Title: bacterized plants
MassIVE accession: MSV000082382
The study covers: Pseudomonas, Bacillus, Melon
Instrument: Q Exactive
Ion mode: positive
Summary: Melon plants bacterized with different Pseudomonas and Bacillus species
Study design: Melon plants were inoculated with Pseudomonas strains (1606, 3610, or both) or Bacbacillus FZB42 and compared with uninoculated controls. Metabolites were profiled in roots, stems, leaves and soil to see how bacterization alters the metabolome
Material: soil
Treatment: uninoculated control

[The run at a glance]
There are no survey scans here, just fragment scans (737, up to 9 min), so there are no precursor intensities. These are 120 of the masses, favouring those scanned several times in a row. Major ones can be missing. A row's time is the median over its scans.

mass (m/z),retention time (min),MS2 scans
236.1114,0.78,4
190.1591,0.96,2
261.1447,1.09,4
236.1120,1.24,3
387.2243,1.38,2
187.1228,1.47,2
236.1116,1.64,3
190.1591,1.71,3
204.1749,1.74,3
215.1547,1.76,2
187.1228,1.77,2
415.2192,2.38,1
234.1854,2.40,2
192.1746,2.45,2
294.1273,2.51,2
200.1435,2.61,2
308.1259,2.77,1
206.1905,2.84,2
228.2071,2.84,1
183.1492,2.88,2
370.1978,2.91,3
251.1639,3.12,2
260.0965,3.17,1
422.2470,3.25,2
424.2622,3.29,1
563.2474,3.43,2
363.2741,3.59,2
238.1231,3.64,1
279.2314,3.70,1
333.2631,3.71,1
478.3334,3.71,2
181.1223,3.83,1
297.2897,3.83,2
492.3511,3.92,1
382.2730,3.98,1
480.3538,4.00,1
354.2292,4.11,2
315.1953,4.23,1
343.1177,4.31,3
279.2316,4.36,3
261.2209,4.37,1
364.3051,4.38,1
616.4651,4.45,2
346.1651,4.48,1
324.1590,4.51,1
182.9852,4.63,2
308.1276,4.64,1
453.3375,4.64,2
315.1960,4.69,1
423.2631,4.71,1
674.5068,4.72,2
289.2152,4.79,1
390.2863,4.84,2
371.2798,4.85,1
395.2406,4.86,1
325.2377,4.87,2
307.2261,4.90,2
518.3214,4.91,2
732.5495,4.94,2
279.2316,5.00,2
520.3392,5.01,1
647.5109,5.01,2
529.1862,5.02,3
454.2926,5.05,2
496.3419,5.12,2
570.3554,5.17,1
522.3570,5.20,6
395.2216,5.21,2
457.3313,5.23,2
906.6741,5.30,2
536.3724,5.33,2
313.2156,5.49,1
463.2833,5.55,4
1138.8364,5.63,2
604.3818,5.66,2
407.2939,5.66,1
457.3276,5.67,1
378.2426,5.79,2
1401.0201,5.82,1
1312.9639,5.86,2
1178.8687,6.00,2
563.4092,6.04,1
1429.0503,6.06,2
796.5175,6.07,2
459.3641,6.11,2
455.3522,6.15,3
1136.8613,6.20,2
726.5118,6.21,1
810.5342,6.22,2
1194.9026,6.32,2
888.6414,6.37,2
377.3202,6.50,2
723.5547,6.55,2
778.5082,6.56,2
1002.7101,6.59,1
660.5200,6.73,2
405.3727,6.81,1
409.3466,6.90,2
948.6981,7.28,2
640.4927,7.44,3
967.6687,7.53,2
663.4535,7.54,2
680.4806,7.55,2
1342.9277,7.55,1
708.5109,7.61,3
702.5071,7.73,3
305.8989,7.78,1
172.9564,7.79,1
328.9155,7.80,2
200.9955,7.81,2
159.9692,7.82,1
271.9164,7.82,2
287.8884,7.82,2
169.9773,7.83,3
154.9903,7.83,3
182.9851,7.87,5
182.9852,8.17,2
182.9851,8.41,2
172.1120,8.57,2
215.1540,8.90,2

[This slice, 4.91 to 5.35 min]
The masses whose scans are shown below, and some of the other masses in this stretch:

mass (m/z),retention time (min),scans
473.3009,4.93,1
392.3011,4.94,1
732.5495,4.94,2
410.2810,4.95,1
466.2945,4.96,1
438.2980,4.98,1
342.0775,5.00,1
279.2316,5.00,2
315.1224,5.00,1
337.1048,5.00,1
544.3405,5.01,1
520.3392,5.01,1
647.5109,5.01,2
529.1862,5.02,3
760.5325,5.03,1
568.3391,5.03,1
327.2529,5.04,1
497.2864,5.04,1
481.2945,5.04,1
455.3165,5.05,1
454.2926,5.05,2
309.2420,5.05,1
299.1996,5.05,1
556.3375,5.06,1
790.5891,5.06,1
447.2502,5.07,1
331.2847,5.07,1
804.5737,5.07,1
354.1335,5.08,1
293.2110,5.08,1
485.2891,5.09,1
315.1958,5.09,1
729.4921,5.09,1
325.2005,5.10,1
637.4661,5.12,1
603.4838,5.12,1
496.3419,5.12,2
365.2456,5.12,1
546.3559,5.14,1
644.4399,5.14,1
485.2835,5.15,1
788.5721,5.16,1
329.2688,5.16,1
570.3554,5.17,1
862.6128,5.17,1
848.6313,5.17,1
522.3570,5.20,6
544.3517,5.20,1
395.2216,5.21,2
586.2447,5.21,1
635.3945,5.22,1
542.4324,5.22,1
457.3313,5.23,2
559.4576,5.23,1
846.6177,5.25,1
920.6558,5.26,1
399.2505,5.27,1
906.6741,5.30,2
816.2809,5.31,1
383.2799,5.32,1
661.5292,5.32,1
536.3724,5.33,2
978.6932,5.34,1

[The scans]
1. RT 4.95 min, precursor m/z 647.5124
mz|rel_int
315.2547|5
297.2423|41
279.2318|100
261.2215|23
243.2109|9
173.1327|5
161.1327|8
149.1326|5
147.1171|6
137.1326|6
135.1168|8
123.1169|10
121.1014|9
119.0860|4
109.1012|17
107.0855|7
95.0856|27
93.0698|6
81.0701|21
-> Tentative formulas, best first: C36H71O9+, score 0.22; C35H72N2O6P+, score 0.10. Fragments with one fitting formula: 161.1327 C12H17+, 149.1326 C11H17+, 147.1171 C11H15+, 137.1326 C10H17+, 135.1168 C10H15+, 123.1169 C9H15+, 109.1012 C8H13+, 107.0855 C8H11+, 95.0856 C7H11+, 93.0698 C7H9+, 81.0701 C6H9+.

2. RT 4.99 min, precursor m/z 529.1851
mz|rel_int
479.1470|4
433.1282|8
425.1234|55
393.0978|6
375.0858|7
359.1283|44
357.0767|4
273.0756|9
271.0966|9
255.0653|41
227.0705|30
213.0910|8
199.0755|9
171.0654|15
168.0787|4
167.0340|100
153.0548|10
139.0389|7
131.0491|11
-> C31H29O8+; most likely C31H28O8 as [M+H]+. No structure assigned.
Annotated peaks:
  131.0491 C9H7O+
  139.0389 C7H7O3+
  153.0548 C8H9O3+
  167.0340 C8H7O4+
  171.0654 C8H11O4+
  199.0755 C13H11O2+
  213.0910 C14H13O2+
  227.0705 C14H11O3+
  255.0653 C15H11O4+
  271.0966 C16H15O4+
  273.0756 C15H13O5+
  357.0767 C22H13O5+ (C9H16O3 lost)
  359.1283 C23H19O4+ (C8H10O4 lost)
  375.0858 C22H15O6+ (C9H14O2 lost)
  393.0978 C22H17O7+ (C9H12O lost)
  425.1234 C23H21O8+ (C8H8 lost)
  433.1282 C25H21O7+ (C6H8O lost)
  479.1470 C30H23O6+

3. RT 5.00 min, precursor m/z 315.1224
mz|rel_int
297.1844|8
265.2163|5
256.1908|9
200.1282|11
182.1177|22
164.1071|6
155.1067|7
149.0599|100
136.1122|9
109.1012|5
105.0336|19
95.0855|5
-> Likely Diethylene glycol dibenzoate, O=C(OCCOCCOC(=O)c1ccccc1)c1ccccc1 (C18H18O5, [M+H]+).
Possible structures for C18H18O5 [M+H]+ (probability):
  Diethylene glycol dibenzoate, O=C(OCCOCCOC(=O)c1ccccc1)c1ccccc1, p=83%
  none of these, p=17%
Annotated peaks:
  95.0855 C7H11+
  105.0336 C7H5O+ benzoyl
  109.1012 C8H13+
  149.0599 C9H9O2+ (*CCOC(=O)c1ccccc1)

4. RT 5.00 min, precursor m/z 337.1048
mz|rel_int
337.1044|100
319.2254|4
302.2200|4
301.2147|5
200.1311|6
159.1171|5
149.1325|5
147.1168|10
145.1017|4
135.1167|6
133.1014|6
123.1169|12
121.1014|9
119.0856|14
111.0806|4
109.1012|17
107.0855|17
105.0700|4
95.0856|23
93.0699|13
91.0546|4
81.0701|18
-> Appears at about the same time as scan 3, and together they fit one molecule, C18H18O5, as [M+H]+ there and [M+Na]+ here. The ion is then C18H18NaO5+.
Annotated peaks:
  81.0701 C6H9+
  91.0546 C7H7+
  93.0699 C7H9+
  95.0856 C7H11+
  105.0700 C8H9+
  107.0855 C8H11+
  109.1012 C8H13+
  111.0806 C7H11O+
  119.0856 C9H11+
  133.1014 C10H13+
  135.1167 C10H15+
  145.1017 C11H13+ (C7H5NaO5 lost)
  147.1168 C11H15+ (C7H3NaO5 lost)
  159.1171 C12H15+ (C6H3NaO5 lost)
  337.1044 C18H18NaO5+ (precursor)

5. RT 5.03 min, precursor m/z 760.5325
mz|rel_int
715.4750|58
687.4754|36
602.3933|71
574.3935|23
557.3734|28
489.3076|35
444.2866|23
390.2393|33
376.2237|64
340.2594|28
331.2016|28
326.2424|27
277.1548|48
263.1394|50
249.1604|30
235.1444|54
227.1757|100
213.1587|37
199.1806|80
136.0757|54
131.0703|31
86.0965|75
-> Mass differences fit C2H7N to 715.4750. Fragments with one fitting formula: 86.0965 C5H12N+.

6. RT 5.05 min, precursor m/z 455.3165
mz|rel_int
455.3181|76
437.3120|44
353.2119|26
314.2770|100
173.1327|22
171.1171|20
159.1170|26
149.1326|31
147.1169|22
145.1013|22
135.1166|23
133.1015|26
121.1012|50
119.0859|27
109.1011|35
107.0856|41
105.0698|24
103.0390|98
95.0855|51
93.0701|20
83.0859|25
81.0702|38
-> Ion formula C29H43O4+; adduct and structure open. This scan alone may not settle the call.
Annotated peaks:
  81.0702 C6H9+
  83.0859 C6H11+
  93.0701 C7H9+
  95.0855 C7H11+
  103.0390 C4H7O3+
  105.0698 C8H9+
  107.0856 C8H11+
  109.1011 C8H13+
  119.0859 C9H11+
  133.1015 C10H13+
  135.1166 C10H15+
  145.1013 C11H13+
  147.1169 C11H15+
  149.1326 C11H17+
  159.1170 C12H15+
  171.1171 C13H15+
  173.1327 C13H17+
  353.2119 C23H29O3+ (C6H14O lost)
  455.3181 C29H43O4+ (precursor)

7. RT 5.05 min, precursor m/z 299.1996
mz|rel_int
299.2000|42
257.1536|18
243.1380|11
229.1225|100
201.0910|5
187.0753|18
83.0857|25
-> C20H27O2+; most likely C20H26O2 as [M+H]+. No structure assigned.
Possible structures for C20H26O2 [M+H]+ (probability):
  CC(C)=CCCc1c(C)ccc2cc(C(C)C)c(O)c(O)c12, p=21%
  Cc1ccc2cc(C(C)C)c(O)c3c2c1CCCC(C)(C)O3, p=18%
  Cc1c2c(cc3cc(C(C)C)c(O)c(O)c13)C(C)(C)CCC2, p=7%
  CC(C)c1cc2c(c3c1OCO3)C1(C)CCCC(C)(C)C1=C2, p=5%
  CC(C)c1c(O)ccc2c1C(=O)C=C1C(C)(C)CCCC12C, p=4%
  none of these, p=45%
Annotated peaks:
  83.0857 C6H11+
  187.0753 C12H11O2+ (C8H16 lost)
  201.0910 C13H13O2+ (C7H14 lost)
  229.1225 C15H17O2+ (C5H10 lost)
  243.1380 C16H19O2+ (C4H8 lost)
  257.1536 C17H21O2+ (C3H6 lost)
  299.2000 C20H27O2+ (precursor)

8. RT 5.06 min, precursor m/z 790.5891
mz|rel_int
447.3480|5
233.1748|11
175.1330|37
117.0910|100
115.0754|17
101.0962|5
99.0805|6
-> Likely CC(O)COC(C)COC(C)COC(C)COC(C)COC(C)COC(C)COC(C)COC(C)COC(C)COC(C)COC(C)COC(C)CO (C39H80O14, [M+NH4]+). Likely class: Organooxygen compounds.
Possible structures for C39H80O14 [M+NH4]+ (probability):
  CC(O)COC(C)COC(C)COC(C)COC(C)COC(C)COC(C)COC(C)COC(C)COC(C)COC(C)COC(C)COC(C)CO, p=76%
  none of these, p=24%
Annotated peaks:
  99.0805 C6H11O+
  101.0962 C6H13O+
  115.0754 C6H11O2+
  117.0910 C6H13O2+
  175.1330 C9H19O3+
  233.1748 C12H25O4+

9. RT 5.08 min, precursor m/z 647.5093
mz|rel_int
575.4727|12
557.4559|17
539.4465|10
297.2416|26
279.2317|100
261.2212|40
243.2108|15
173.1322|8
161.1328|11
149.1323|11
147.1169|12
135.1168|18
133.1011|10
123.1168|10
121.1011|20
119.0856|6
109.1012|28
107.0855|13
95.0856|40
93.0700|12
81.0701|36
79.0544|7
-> Tentative formulas, best first: C36H71O9+, score 0.60; C35H72N2O6P+, score 0.10. Top candidate: [M+H]+ of C36H70O9. Under C36H71O9+: peaks explained: 557.4559 C36H61O4+, 297.2416 C18H33O3+, 279.2317 C18H31O2+, 261.2212 C18H29O+, 243.2108 C18H27+, 173.1322 C13H17+, 161.1328 C12H17+, 149.1323 C11H17+, 147.1169 C11H15+, 135.1168 C10H15+, 133.1011 C10H13+, 123.1168 C9H15+, 119.0856 C9H11+, 109.1012 C8H13+, 107.0855 C8H11+, 95.0856 C7H11+, 93.0700 C7H9+, 81.0701 C6H9+, 79.0544 C6H7+.

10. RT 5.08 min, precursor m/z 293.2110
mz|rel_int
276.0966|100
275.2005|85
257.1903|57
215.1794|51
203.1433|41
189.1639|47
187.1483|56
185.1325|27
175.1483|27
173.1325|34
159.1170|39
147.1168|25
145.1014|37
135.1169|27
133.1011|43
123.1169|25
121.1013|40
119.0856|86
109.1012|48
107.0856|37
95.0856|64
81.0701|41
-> Mass differences fit H2O to 275.2005, 2 H2O to 257.1903. Fragments with one fitting formula: 173.1325 C13H17+, 159.1170 C12H15+, 147.1168 C11H15+, 145.1014 C11H13+, 135.1169 C10H15+, 133.1011 C10H13+, 123.1169 C9H15+, 119.0856 C9H11+, 109.1012 C8H13+, 107.0856 C8H11+, 95.0856 C7H11+, 81.0701 C6H9+.

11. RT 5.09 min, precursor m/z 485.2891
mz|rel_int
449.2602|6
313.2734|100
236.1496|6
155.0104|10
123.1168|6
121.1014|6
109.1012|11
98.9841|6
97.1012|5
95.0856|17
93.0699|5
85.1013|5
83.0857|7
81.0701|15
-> Tentatively the lipid LPG 16:0 (C22H45O9P, [M+H]+).
Annotated peaks:
  81.0701 C6H9+
  83.0857 C6H11+
  85.1013 C6H13+
  93.0699 C7H9+
  95.0856 C7H11+
  97.1012 C7H13+
  98.9841 H4O4P+
  109.1012 C8H13+
  123.1168 C9H15+
  155.0104 C3H8O5P+
  313.2734 C19H37O3+ (C3H9O6P lost)

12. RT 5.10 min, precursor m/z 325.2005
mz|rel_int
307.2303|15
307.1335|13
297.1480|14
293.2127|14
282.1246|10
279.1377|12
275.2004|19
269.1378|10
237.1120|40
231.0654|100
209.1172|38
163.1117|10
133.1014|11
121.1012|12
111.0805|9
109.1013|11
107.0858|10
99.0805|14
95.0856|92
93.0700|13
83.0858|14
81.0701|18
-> C18H29O5+; most likely C18H28O5 as [M+H]+. No structure assigned. This scan alone may not settle the call.
Annotated peaks:
  81.0701 C6H9+
  83.0858 C6H11+
  93.0700 C7H9+
  95.0856 C7H11+
  99.0805 C6H11O+
  107.0858 C8H11+
  109.1013 C8H13+
  111.0805 C7H11O+
  133.1014 C10H13+ (C8H16O5 lost)
  163.1117 C11H15O+ (C7H14O4 lost)
  209.1172 C12H17O3+ (C6H12O2 lost)
  237.1120 C13H17O4+ (C5H12O lost)
  269.1378 C14H21O5+ (C4H8 lost)

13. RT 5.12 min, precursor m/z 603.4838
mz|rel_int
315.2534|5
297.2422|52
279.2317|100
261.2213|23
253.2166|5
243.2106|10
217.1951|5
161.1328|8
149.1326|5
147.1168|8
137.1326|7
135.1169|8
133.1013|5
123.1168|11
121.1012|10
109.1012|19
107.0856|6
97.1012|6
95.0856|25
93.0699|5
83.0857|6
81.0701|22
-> C34H67O8+; most likely C34H66O8 as [M+H]+. No structure assigned. Likely class: Fatty Acyls.
Annotated peaks:
  81.0701 C6H9+
  83.0857 C6H11+
  93.0699 C7H9+
  95.0856 C7H11+
  97.1012 C7H13+
  107.0856 C8H11+
  109.1012 C8H13+
  123.1168 C9H15+
  133.1013 C10H13+
  135.1169 C10H15+
  137.1326 C10H17+
  147.1168 C11H15+
  149.1326 C11H17+
  161.1328 C12H17+
  217.1951 C16H25+
  243.2106 C18H27+
  253.2166 C16H29O2+
  261.2213 C18H29O+
  279.2317 C18H31O2+
  297.2422 C18H33O3+
  315.2534 C18H35O4+

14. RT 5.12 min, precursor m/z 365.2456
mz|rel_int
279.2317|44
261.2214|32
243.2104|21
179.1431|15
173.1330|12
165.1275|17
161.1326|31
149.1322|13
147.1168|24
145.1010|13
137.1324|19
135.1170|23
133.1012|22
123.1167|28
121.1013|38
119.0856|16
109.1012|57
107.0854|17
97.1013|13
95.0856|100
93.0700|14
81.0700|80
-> Tentative formulas, best first: C25H33O2+, score 0.33; C18H38O5P+, score 0.13. Fragments with one fitting formula: 173.1330 C13H17+, 161.1326 C12H17+, 149.1322 C11H17+, 147.1168 C11H15+, 145.1010 C11H13+, 137.1324 C10H17+, 135.1170 C10H15+, 133.1012 C10H13+, 123.1167 C9H15+, 119.0856 C9H11+, 109.1012 C8H13+, 107.0854 C8H11+, 97.1013 C7H13+, 95.0856 C7H11+, 93.0700 C7H9+, 81.0700 C6H9+.

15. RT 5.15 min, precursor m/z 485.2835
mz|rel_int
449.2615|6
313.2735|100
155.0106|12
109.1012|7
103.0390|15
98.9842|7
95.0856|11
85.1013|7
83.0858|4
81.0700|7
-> Tentatively the lipid LPG 16:0 (C22H45O9P, [M+H]+). This scan alone may not settle the call.
Annotated peaks:
  81.0700 C6H9+
  83.0858 C6H11+
  85.1013 C6H13+
  95.0856 C7H11+
  98.9842 H4O4P+
  103.0390 C4H7O3+
  109.1012 C8H13+
  155.0106 C3H8O5P+
  313.2735 C19H37O3+ (C3H9O6P lost)

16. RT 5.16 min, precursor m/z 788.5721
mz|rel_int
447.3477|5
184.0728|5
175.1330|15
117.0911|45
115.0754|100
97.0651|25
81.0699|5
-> Best ion formula, uncertain: C39H82NO14+.
Possible structures for C39H78O14 [M+NH4]+ (probability):
  CC(O)COC(C)COC(C)COC(C)COC(C)COC(C)COC(C)COC(C)COC(C)COC(C)COC(C)COC(C)COCC1CO1 (in silico), p=16%
  none of these, p=84%
Annotated peaks:
  81.0699 C6H9+
  97.0651 C6H9O+
  115.0754 C6H11O2+
  117.0911 C6H13O2+
  175.1330 C9H19O3+

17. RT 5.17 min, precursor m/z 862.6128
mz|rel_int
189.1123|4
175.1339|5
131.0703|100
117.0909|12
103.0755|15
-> Best ion formula, uncertain: C42H88NO16+.
Possible structures for C42H84O16 [M+NH4]+ (probability):
  CC(O)COC(C)COC(C)COC(C)COC(C)COC(C)COC(C)COC(C)COC(C)COC(C)COC(C)COC(C)COC(C)COC(C)C(=O)O (in silico), p=8%
  CC(O)COC(C)COC(C)COC(C)COC(C)COC(C)COC(C)COC(C)COC(C)COC(C)COC(C)COC(C)COC(C)COCCC(=O)O, p=5%
  none of these, p=87%
Annotated peaks:
  103.0755 C5H11O2+
  117.0909 C6H13O2+
  131.0703 C6H11O3+
  175.1339 C9H19O3+
  189.1123 C9H17O4+

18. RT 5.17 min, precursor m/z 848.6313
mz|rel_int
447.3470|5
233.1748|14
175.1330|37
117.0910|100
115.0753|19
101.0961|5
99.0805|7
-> Likely CC(O)COC(C)COC(C)COC(C)COC(C)COC(C)COC(C)COC(C)COC(C)COC(C)COC(C)COC(C)COC(C)COC(C)CO (C42H86O15, [M+NH4]+). Likely class: Organooxygen compounds.
Possible structures for C42H86O15 [M+NH4]+ (probability):
  CC(O)COC(C)COC(C)COC(C)COC(C)COC(C)COC(C)COC(C)COC(C)COC(C)COC(C)COC(C)COC(C)COC(C)CO, p=78%
  none of these, p=22%
Annotated peaks:
  99.0805 C6H11O+
  101.0961 C6H13O+
  115.0753 C6H11O2+
  117.0910 C6H13O2+
  175.1330 C9H19O3+
  233.1748 C12H25O4+
  447.3470 C28H47O4+

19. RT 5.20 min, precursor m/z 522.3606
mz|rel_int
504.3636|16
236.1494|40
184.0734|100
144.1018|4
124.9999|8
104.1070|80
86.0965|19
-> Fragments with one fitting formula: 104.1070 C5H14NO+, 86.0965 C5H12N+.

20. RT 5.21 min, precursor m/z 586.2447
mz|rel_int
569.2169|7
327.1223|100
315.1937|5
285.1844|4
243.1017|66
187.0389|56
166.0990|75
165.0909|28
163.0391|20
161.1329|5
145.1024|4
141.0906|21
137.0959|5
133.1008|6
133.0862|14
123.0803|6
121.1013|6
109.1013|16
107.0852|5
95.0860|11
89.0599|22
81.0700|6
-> Tentative formulas, best first: C34H36NO8+, score 0.20. Fragments with one fitting formula: 133.1008 C10H13+, 109.1013 C8H13+, 95.0860 C7H11+, 89.0599 C4H9O2+, 81.0700 C6H9+.

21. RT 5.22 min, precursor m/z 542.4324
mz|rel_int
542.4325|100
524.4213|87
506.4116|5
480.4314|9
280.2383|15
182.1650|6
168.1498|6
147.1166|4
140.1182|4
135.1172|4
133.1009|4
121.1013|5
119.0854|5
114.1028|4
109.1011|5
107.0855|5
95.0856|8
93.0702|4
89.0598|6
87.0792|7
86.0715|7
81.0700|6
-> Tentative formulas, best first: C33H56N3O3+, score 0.46. Mass differences fit H2O to 524.4213. Fragments with one fitting formula: 119.0854 C9H11+, 109.1011 C8H13+, 107.0855 C8H11+, 95.0856 C7H11+, 89.0598 C4H9O2+, 81.0700 C6H9+.

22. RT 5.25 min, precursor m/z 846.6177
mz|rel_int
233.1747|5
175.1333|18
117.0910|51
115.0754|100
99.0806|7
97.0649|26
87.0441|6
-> Best ion formula, uncertain: C42H88NO15+.
Possible structures for C42H84O15 [M+NH4]+ (probability):
  CC(O)COC(C)COC(C)COC(C)COC(C)COC(C)COC(C)COC(C)COC(C)COC(C)COC(C)COC(C)COC(C)COCC1CO1 (in silico), p=15%
  none of these, p=85%
Annotated peaks:
  87.0441 C4H7O2+
  97.0649 C6H9O+
  99.0806 C6H11O+
  115.0754 C6H11O2+
  117.0910 C6H13O2+
  175.1333 C9H19O3+
  233.1747 C12H25O4+

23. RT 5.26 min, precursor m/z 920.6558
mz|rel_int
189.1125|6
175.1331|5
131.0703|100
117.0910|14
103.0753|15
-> Best ion formula, uncertain: C45H94NO17+.
Possible structures for C45H90O17 [M+NH4]+ (probability):
  CC(O)COC(C)COC(C)COC(C)COC(C)COC(C)COC(C)COC(C)COC(C)COC(C)COC(C)COC(C)COC(C)COC(C)COC(C)C(=O)O (in silico), p=12%
  CC(O)COC(C)COC(C)COC(C)COC(C)COC(C)COC(C)COC(C)COC(C)COC(C)COC(C)COC(C)COC(C)COC(C)COCCC(=O)O, p=5%
  none of these, p=83%
Annotated peaks:
  103.0753 C5H11O2+
  117.0910 C6H13O2+
  131.0703 C6H11O3+
  175.1331 C9H19O3+
  189.1125 C9H17O4+

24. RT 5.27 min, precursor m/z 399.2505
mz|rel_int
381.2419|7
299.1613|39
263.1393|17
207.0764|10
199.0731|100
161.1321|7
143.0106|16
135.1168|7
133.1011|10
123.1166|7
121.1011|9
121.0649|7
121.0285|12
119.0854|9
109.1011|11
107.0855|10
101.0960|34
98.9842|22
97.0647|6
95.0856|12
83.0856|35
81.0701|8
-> Likely Tri(butoxyethyl)phosphate, CCCCOCCOP(=O)(OCCOCCCC)OCCOCCCC (C18H39O7P, [M+H]+). Likely class: Organic phosphoric acids and derivatives.
Possible structures for C18H39O7P [M+H]+ (probability):
  Tri(butoxyethyl)phosphate, CCCCOCCOP(=O)(OCCOCCCC)OCCOCCCC, p=82%
  none of these, p=18%
Annotated peaks:
  81.0701 C6H9+
  83.0856 C6H11+
  95.0856 C7H11+
  97.0647 C6H9O+
  98.9842 H4O4P+
  101.0960 C6H13O+ (*CCOCCCC)
  107.0855 C8H11+
  109.1011 C8H13+
  119.0854 C9H11+
  121.0285 C7H5O2+
  121.0649 C8H9O+
  123.1166 C9H15+
  133.1011 C10H13+
  135.1168 C10H15+
  143.0106 C2H8O5P+
  161.1321 C12H17+
  199.0731 C6H16O5P+
  299.1613 C12H28O6P+ (*OP(=O)(OCCOCCCC)OCCOCCCC)
  381.2419 C18H38O6P+ (H2O lost)

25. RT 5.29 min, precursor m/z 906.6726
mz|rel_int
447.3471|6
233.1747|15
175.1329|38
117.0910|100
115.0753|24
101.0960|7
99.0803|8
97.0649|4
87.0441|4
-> Likely CC(O)COC(C)COC(C)COC(C)COC(C)COC(C)COC(C)COC(C)COC(C)COC(C)COC(C)COC(C)COC(C)COC(C)COC(C)CO (C45H92O16, [M+NH4]+). Likely class: Organooxygen compounds.
Possible structures for C45H92O16 [M+NH4]+ (probability):
  CC(O)COC(C)COC(C)COC(C)COC(C)COC(C)COC(C)COC(C)COC(C)COC(C)COC(C)COC(C)COC(C)COC(C)COC(C)CO, p=77%
  none of these, p=23%
Annotated peaks:
  87.0441 C4H7O2+
  97.0649 C6H9O+
  99.0803 C6H11O+
  101.0960 C6H13O+
  115.0753 C6H11O2+
  117.0910 C6H13O2+
  175.1329 C9H19O3+
  233.1747 C12H25O4+
  447.3471 C28H47O4+

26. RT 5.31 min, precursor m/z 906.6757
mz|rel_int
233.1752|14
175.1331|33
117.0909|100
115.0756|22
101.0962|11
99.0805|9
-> Likely CC(O)COC(C)COC(C)COC(C)COC(C)COC(C)COC(C)COC(C)COC(C)COC(C)COC(C)COC(C)COC(C)COC(C)COC(C)CO (C45H92O16, [M+NH4]+).
Possible structures for C45H92O16 [M+NH4]+ (probability):
  CC(O)COC(C)COC(C)COC(C)COC(C)COC(C)COC(C)COC(C)COC(C)COC(C)COC(C)COC(C)COC(C)COC(C)COC(C)CO, p=77%
  none of these, p=23%
Annotated peaks:
  99.0805 C6H11O+
  101.0962 C6H13O+
  115.0756 C6H11O2+
  117.0909 C6H13O2+
  175.1331 C9H19O3+
  233.1752 C12H25O4+

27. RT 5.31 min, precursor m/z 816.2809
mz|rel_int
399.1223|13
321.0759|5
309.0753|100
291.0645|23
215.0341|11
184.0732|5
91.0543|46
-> Best ion formula, uncertain: C50H42NO10+.
Possible structures for C50H38O10 [M+NH4]+ (probability):
  O=C(Cc1ccccc1)Oc1c(OC(=O)Cc2ccccc2)c(-c2ccc(O)cc2)c(OC(=O)Cc2ccccc2)c(OC(=O)Cc2ccccc2)c1-c1ccc(O)cc1, p=45%
  none of these, p=55%
Annotated peaks:
  91.0543 C7H7+
  215.0341 C12H7O4+
  291.0645 C18H11O4+
  309.0753 C18H13O5+
  321.0759 C19H13O5+
  399.1223 C25H19O5+

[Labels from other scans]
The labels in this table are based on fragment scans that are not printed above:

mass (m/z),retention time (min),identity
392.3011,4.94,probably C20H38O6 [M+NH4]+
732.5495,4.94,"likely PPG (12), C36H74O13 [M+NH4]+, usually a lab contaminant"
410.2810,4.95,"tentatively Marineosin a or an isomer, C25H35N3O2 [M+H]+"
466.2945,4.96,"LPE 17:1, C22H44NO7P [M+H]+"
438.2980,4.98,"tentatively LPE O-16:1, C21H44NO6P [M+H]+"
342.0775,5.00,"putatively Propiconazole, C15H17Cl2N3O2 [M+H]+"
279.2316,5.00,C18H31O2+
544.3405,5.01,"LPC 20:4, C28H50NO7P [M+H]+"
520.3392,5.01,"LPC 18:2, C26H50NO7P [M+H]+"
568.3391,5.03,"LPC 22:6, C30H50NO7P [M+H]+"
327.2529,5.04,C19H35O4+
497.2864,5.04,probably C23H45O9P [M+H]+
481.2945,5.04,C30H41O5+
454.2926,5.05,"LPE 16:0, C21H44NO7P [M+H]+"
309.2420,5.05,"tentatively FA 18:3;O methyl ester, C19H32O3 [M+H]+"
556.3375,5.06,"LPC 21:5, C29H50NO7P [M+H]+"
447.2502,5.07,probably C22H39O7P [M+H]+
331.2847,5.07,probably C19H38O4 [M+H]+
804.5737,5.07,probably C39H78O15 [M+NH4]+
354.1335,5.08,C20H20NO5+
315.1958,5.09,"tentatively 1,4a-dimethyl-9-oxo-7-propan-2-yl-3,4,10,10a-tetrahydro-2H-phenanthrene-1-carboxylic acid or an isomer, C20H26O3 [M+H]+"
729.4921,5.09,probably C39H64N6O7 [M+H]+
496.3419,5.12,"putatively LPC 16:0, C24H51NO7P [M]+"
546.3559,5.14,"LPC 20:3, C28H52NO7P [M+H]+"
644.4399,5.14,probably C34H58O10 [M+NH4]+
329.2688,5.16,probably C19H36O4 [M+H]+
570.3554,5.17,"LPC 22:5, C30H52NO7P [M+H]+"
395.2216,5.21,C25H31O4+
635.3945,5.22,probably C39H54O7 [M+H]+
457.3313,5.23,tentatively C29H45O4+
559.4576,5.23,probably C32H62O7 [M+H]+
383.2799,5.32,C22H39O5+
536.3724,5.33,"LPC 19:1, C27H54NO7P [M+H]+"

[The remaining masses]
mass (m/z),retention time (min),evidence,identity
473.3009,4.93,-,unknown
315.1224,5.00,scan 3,"likely Diethylene glycol dibenzoate, C18H18O5 [M+H]+, usually a lab contaminant"
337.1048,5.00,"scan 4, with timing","probably [M+Na]+ of the molecule that gives 315.1224 (likely Diethylene glycol dibenzoate), usually a lab contaminant"
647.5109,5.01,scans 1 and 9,unknown
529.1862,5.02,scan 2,probably C31H28O8 [M+H]+
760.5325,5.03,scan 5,unknown
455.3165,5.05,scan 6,probably C29H43O4+
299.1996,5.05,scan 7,probably C20H26O2 [M+H]+
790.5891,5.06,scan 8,"likely CC(O)COC(C)COC(C)COC(C)COC(C)COC(C)COC(C)COC(C)COC(C)COC(C)COC(C)COC(C)COC(C)CO, C39H80O14 [M+NH4]+, usually a lab contaminant"
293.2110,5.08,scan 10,unknown
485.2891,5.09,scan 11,"tentatively LPG 16:0, C22H45O9P [M+H]+"
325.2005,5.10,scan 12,probably C18H28O5 [M+H]+
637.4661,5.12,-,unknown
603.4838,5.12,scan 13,probably C34H66O8 [M+H]+
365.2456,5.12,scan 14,unknown
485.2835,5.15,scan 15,"tentatively LPG 16:0, C22H45O9P [M+H]+"
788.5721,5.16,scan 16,tentatively C39H82NO14+
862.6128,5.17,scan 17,tentatively C42H88NO16+
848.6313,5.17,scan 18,"likely CC(O)COC(C)COC(C)COC(C)COC(C)COC(C)COC(C)COC(C)COC(C)COC(C)COC(C)COC(C)COC(C)COC(C)CO, C42H86O15 [M+NH4]+, usually a lab contaminant"
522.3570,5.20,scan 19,unknown
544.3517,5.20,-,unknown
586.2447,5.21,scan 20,unknown
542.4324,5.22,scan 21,unknown
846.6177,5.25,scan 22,tentatively C42H88NO15+
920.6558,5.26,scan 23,tentatively C45H94NO17+
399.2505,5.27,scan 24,"likely Tri(butoxyethyl)phosphate, C18H39O7P [M+H]+, usually a lab contaminant"
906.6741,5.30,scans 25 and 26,"likely CC(O)COC(C)COC(C)COC(C)COC(C)COC(C)COC(C)COC(C)COC(C)COC(C)COC(C)COC(C)COC(C)COC(C)COC(C)CO, C45H92O16 [M+NH4]+, usually a lab contaminant"
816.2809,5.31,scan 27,tentatively C50H42NO10+
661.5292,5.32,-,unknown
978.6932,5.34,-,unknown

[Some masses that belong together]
- At 5.00 min, 2 masses probably come from one molecule, likely Diethylene glycol dibenzoate (C18H18O5), usually a lab contaminant: 315.1224 [M+H]+ and 337.1048 [M+Na]+.